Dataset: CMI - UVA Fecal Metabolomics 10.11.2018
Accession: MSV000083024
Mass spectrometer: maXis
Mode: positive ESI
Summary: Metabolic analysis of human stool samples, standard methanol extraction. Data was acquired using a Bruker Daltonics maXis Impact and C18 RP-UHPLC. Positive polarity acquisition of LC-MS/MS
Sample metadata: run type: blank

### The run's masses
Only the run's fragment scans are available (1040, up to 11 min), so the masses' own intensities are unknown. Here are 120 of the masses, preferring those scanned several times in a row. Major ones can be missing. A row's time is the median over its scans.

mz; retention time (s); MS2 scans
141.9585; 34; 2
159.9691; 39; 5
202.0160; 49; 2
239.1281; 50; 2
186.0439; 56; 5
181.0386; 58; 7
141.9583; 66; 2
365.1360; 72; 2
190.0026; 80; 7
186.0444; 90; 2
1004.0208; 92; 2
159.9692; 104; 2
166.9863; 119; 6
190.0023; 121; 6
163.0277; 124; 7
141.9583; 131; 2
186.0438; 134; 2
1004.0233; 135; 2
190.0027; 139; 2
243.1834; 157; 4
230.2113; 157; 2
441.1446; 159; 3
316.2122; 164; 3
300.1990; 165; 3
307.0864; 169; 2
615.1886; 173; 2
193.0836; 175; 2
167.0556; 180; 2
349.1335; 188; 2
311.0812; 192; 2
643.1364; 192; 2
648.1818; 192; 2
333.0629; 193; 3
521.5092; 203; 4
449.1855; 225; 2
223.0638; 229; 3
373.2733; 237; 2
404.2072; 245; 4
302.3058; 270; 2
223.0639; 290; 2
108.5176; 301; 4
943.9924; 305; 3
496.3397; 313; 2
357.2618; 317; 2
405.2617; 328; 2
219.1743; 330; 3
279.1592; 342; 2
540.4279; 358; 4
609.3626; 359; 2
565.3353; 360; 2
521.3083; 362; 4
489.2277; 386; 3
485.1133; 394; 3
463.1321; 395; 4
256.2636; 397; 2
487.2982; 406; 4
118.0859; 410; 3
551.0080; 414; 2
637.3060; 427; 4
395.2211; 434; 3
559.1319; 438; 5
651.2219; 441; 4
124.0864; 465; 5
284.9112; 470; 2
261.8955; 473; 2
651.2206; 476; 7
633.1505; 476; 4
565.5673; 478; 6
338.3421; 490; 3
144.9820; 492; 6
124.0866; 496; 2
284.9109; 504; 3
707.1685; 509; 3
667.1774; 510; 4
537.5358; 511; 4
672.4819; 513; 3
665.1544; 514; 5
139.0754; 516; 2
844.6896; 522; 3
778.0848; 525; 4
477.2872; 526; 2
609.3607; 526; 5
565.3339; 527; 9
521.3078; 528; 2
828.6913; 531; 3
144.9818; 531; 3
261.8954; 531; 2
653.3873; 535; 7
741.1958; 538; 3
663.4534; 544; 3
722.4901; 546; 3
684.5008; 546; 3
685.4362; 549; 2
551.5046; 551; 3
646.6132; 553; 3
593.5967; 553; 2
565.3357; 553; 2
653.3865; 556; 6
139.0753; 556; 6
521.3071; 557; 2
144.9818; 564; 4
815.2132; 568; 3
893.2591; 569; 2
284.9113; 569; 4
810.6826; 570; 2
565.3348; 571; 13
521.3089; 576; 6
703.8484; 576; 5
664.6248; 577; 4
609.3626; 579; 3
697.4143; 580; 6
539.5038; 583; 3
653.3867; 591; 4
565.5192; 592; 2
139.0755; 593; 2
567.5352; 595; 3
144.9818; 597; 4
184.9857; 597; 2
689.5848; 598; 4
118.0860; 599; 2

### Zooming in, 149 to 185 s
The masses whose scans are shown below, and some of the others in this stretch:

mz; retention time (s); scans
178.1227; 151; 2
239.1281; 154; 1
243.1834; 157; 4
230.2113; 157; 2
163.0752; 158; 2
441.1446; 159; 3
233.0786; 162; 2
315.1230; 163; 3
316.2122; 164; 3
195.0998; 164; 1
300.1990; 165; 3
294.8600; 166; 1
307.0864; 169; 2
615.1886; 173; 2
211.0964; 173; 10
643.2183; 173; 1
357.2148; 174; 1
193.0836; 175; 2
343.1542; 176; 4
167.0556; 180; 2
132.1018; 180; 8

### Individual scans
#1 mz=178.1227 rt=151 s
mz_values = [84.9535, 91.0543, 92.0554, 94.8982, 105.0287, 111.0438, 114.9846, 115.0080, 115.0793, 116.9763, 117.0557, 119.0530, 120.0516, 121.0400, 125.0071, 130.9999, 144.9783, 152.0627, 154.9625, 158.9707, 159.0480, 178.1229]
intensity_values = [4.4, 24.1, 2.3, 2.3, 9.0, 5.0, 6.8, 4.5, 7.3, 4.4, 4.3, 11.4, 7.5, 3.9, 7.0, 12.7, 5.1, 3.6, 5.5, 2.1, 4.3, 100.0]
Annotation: Composition C11H16NO+; not identified further.

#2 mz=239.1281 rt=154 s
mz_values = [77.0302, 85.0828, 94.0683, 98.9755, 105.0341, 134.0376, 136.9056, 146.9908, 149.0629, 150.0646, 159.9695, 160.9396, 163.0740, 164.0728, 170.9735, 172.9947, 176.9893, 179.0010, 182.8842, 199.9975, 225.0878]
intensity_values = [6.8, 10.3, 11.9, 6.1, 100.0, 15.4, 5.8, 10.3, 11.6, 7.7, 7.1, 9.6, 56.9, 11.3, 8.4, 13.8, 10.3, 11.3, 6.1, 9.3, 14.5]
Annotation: Best ion formula, uncertain: C13H19O4+. This scan alone may not settle the call.

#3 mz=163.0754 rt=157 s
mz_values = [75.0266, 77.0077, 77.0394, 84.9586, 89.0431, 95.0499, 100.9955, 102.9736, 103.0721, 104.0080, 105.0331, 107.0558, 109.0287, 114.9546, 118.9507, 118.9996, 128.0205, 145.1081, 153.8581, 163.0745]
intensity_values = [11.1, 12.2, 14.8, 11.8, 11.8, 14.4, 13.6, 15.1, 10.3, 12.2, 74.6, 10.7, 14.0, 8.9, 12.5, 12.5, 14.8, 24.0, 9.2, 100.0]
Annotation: Composition C10H11O2+; not identified further.

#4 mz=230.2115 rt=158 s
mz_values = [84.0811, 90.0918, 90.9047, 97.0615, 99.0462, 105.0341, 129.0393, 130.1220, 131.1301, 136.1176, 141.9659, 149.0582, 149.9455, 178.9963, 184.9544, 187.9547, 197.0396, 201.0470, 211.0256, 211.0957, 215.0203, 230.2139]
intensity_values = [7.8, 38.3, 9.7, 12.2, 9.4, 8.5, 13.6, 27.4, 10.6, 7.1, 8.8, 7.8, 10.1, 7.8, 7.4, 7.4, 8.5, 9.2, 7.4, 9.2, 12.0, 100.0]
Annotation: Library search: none. Formula: undetermined. Low-mass fragments fit 131.1301 C5H15N4+, 90.0918 C4H12NO+, 84.0811 C5H10N+. Often a marker: 84.0811 (lysine or pipecolate immonium); isomers are possible.

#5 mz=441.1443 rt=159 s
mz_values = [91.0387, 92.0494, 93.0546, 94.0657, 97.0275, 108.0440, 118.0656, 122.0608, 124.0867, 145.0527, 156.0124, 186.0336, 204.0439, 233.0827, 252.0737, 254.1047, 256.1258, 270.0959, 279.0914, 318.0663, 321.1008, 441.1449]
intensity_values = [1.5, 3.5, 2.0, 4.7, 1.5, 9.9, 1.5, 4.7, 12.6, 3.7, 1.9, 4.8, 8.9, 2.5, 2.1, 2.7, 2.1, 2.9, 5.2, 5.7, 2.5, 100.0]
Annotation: [M+H]+ of C18H24N4O7S, probably Cc1cc(C)nc(NS(=O)(=O)c2ccc(NC3OC(CO)C(O)C(O)C3O)cc2)n1. (p = 0.70). Class: Benzene and substituted derivatives.
Candidates for C18H24N4O7S [M+H]+, with the chance of each: Cc1cc(C)nc(NS(=O)(=O)c2ccc(NC3OC(CO)C(O)C(O)C3O)cc2)n1 70%; not listed 30%

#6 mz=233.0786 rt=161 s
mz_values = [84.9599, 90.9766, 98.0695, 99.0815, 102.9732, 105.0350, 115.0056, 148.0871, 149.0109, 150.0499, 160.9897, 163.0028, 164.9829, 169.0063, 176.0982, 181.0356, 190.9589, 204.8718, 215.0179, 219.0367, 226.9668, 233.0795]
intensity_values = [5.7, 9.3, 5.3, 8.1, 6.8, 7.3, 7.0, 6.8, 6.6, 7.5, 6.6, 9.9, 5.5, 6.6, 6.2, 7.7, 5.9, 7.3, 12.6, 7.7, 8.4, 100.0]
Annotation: Best ion formula, uncertain: C11H14NaO4+. This scan alone may not settle the call.

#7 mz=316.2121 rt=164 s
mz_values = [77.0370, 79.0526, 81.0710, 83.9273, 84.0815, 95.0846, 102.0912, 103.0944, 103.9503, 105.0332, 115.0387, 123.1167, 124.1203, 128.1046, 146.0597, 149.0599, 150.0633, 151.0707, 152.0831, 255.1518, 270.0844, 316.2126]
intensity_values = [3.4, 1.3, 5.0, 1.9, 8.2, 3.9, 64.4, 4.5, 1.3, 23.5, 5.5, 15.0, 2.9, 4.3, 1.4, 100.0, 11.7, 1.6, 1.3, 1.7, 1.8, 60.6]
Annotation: Best ion formula, uncertain: C16H30NO5+. This scan alone may not settle the call. (p = 0.83).
Candidates, with the chance of each: COC(=O)CCC(=O)OCCN1C(C)(C)CC(O)CC1(C)C as [M+H]+ 28%; CCCCCC(=O)CCC1C(O)CC(=O)C1CCC(=O)O as [M+NH4]+ 4%; C=C(CC(=O)OC)OOCCN1C(C)(C)CC(O)CC1(C)C as [M+H]+ 3%; not listed 65%

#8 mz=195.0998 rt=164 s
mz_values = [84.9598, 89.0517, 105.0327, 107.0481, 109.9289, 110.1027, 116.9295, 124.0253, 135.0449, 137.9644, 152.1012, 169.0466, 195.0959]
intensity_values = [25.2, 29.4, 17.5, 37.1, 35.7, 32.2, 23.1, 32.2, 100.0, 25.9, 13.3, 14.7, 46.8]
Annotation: Best ion formula, uncertain: C9H16NaO3+. This scan alone may not settle the call.

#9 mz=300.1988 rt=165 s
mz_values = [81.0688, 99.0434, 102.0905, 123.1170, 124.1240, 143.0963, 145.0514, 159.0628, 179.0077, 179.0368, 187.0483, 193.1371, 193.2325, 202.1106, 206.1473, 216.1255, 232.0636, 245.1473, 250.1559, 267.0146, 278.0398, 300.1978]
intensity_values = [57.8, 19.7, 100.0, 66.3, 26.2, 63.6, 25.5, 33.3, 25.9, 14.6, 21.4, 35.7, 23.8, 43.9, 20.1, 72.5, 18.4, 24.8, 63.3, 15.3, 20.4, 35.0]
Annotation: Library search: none. Formula: undetermined. Low-mass fragments fit 123.1170 C9H15+.

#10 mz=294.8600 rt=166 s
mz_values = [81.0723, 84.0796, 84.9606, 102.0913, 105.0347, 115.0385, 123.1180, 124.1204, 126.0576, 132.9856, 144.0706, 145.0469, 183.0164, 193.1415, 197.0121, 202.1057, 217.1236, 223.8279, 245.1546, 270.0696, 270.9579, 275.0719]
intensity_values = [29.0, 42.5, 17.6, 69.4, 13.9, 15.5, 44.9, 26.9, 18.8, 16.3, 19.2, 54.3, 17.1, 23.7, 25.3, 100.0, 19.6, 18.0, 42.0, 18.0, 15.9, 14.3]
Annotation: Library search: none. Formula: undetermined.

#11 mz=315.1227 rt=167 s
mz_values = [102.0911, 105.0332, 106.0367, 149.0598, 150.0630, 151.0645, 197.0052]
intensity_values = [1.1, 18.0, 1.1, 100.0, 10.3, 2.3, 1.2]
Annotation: [M+H]+ of C18H18O5, probably Diethylene glycol dibenzoate, O=C(OCCOCCOC(=O)c1ccccc1)c1ccccc1. (p = 0.84).
Candidates for C18H18O5 [M+H]+, with the chance of each: Diethylene glycol dibenzoate, O=C(OCCOCCOC(=O)c1ccccc1)c1ccccc1 84%; not listed 16%

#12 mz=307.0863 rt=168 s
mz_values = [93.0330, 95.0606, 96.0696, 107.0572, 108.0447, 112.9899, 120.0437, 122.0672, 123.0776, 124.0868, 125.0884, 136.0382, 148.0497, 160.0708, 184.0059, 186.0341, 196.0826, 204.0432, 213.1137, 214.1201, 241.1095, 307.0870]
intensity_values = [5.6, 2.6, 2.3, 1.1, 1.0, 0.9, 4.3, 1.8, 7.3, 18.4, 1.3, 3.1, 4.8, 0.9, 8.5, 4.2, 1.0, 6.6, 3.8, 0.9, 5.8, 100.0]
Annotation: [M+H]+ of C13H14N4O3S, probably Cc1cc(C)nc(NS(=O)(=O)c2ccc(NC=O)cc2)n1. (p = 0.70). Class: Benzene and substituted derivatives.
Candidates for C13H14N4O3S [M+H]+, with the chance of each: Cc1cc(C)nc(NS(=O)(=O)c2ccc(NC=O)cc2)n1 70%; not listed 30%

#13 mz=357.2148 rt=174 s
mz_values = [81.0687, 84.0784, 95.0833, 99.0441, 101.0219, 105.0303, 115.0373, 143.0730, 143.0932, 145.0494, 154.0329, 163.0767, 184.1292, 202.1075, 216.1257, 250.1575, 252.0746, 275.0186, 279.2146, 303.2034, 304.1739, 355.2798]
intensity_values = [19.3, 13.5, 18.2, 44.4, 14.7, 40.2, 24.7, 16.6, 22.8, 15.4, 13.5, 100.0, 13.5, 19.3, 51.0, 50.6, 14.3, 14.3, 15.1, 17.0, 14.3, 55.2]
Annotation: Best ion formula, uncertain: C16H29N4O5+. The call may need more than this one scan. (p = 0.60).
Candidates for C16H28N4O5 [M+H]+, with the chance of each: PyroGlu-Val-Lys, CC(C)C(NC(=O)C1CCC(=O)N1)C(=O)NC(CCCCN)C(=O)O 25%; not listed 75%

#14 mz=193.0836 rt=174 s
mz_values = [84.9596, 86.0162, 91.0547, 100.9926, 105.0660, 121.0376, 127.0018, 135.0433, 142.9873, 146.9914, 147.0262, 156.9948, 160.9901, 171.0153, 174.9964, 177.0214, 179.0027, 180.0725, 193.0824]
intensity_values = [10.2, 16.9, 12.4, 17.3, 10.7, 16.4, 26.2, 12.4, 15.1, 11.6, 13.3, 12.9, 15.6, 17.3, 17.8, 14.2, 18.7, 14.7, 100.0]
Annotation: Best ion formula, uncertain: C9H14NaO3+. Another ion of the same compound would help confirm this. Some main peaks are unassigned, so the spectrum may be mixed.

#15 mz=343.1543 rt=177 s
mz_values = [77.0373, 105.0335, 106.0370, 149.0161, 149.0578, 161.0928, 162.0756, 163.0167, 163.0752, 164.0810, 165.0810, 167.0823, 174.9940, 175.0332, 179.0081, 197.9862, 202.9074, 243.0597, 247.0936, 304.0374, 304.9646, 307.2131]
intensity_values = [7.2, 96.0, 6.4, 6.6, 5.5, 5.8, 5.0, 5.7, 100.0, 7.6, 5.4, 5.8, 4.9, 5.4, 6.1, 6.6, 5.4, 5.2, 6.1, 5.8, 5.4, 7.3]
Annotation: Likely Di(propylene glycol) dibenzoate, CC(COCC(C)OC(=O)c1ccccc1)OC(=O)c1ccccc1 or a close isomer (C20H22O5, [M+H]+). (p = 0.74).
Candidates for C20H22O5 [M+H]+, with the chance of each: Di(propylene glycol) dibenzoate, CC(COCC(C)OC(=O)c1ccccc1)OC(=O)c1ccccc1 40%; 3-(2-benzoyloxypropoxy)propyl benzoate, CC(COCCCOC(=O)c1ccccc1)OC(=O)c1ccccc1 14%; 2-(2-benzoyloxypropoxy)propyl benzoate, CC(COC(=O)c1ccccc1)OCC(C)OC(=O)c1ccccc1 13%; 3-(3-benzoyloxypropoxy)propyl benzoate, O=C(OCCCOCCCOC(=O)c1ccccc1)c1ccccc1 10%; not listed 23%

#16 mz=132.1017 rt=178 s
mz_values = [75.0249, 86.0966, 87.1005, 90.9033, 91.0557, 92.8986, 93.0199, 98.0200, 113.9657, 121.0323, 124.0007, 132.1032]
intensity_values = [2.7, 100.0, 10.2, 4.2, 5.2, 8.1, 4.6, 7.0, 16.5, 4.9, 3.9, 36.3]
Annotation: [M+H]+ of C6H13NO2; a weak lead is Leucine, CC(C)CC(N)C(=O)O or something close to it. (p = 0.56) Class: Carboxylic acids and derivatives. This scan alone may not settle the call.

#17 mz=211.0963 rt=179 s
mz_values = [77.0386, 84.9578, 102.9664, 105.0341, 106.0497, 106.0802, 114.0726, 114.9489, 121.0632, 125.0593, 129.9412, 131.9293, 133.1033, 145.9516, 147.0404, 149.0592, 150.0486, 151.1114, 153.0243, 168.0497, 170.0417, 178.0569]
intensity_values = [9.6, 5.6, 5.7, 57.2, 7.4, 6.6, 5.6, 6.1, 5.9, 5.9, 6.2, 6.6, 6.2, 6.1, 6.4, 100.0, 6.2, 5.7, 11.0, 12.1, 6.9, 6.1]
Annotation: C11H15O4+; most likely C11H14O4 as [M+H]+. No structure assigned. (p = 0.79).
Candidates for C11H14O4 [M+H]+, with the chance of each: 2-(2-Hydroxyethoxy)ethyl benzoate, O=C(OCCOCCO)c1ccccc1 18%; not listed 82%

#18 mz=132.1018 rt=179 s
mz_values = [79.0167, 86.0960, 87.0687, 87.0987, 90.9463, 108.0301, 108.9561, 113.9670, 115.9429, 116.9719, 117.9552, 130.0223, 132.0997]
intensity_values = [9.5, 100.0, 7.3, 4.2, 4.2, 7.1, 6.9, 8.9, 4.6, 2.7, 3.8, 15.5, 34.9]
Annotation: C6H14NO2+; most likely C6H13NO2 as [M+H]+. No structure assigned. (p = 0.89). Class: Carboxylic acids and derivatives.
Candidates for C6H13NO2 [M+H]+, with the chance of each: Leucine, CC(C)CC(N)C(=O)O 11%; Isoleucine, CCC(C)C(N)C(=O)O 4%; not listed 85%

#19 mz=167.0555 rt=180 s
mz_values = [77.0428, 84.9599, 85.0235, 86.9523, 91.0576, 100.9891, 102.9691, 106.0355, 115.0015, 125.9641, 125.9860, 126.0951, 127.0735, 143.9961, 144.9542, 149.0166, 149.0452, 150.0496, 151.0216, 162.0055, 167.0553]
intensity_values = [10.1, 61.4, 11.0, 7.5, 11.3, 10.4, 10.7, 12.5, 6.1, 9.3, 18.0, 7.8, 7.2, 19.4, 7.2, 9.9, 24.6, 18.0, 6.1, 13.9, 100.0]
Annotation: Best ion formula, uncertain: C5H11O6+. The call may need more than this one scan. Some main peaks are unassigned, so the spectrum may be mixed.

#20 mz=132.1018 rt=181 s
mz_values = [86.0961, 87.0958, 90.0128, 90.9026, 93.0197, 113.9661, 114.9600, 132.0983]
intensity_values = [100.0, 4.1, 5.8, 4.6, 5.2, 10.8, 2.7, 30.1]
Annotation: [M+H]+ of C6H13NO2; a weak lead is Leucine, CC(C)CC(N)C(=O)O or something close to it. This scan alone may not settle the call. (p = 0.57)

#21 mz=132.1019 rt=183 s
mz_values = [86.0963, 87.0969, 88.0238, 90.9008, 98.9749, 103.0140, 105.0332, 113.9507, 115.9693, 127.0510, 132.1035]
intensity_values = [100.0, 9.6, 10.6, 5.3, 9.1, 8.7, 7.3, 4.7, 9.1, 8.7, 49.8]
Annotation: C6H14NO2+; most likely C6H13NO2 as [M+H]+. No structure assigned. This scan alone may not settle the call. (p = 0.89).
Candidates for C6H13NO2 [M+H]+, with the chance of each: Isoleucine, CCC(C)C(N)C(=O)O 23%; Leucine, CC(C)CC(N)C(=O)O 4%; not listed 73%

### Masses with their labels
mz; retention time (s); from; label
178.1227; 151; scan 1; probably C11H16NO+
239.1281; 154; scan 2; tentatively C13H19O4+
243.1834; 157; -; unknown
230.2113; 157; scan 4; unknown
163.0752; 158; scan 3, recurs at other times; probably C10H11O2+ (perhaps background, or a peak's tail)
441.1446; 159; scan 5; likely Cc1cc(C)nc(NS(=O)(=O)c2ccc(NC3OC(CO)C(O)C(O)C3O)cc2)n1, C18H24N4O7S [M+H]+
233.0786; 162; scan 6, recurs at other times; tentatively C11H14NaO4+ (perhaps background, or a peak's tail)
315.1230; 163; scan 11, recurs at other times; likely Diethylene glycol dibenzoate, C18H18O5 [M+H]+, usually a lab contaminant (perhaps background, or a peak's tail)
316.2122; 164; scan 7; tentatively C16H30NO5+
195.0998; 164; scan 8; tentatively C9H16NaO3+
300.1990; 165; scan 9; unknown
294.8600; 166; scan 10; unknown
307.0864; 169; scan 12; likely Cc1cc(C)nc(NS(=O)(=O)c2ccc(NC=O)cc2)n1, C13H14N4O3S [M+H]+
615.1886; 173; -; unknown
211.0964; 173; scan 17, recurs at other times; probably C11H14O4 [M+H]+ (perhaps background, or a peak's tail)
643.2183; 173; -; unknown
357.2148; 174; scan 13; tentatively C16H29N4O5+
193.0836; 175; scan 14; tentatively C9H14NaO3+ (the spectrum may be mixed)
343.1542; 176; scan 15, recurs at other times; likely Di(propylene glycol) dibenzoate or an isomer, C20H22O5 [M+H]+, usually a lab contaminant (perhaps background, or a peak's tail)
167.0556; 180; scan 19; tentatively C5H11O6+ (the spectrum may be mixed)
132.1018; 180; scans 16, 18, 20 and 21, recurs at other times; tentatively Leucine or an isomer, C6H13NO2 [M+H]+ (perhaps background, or a peak's tail)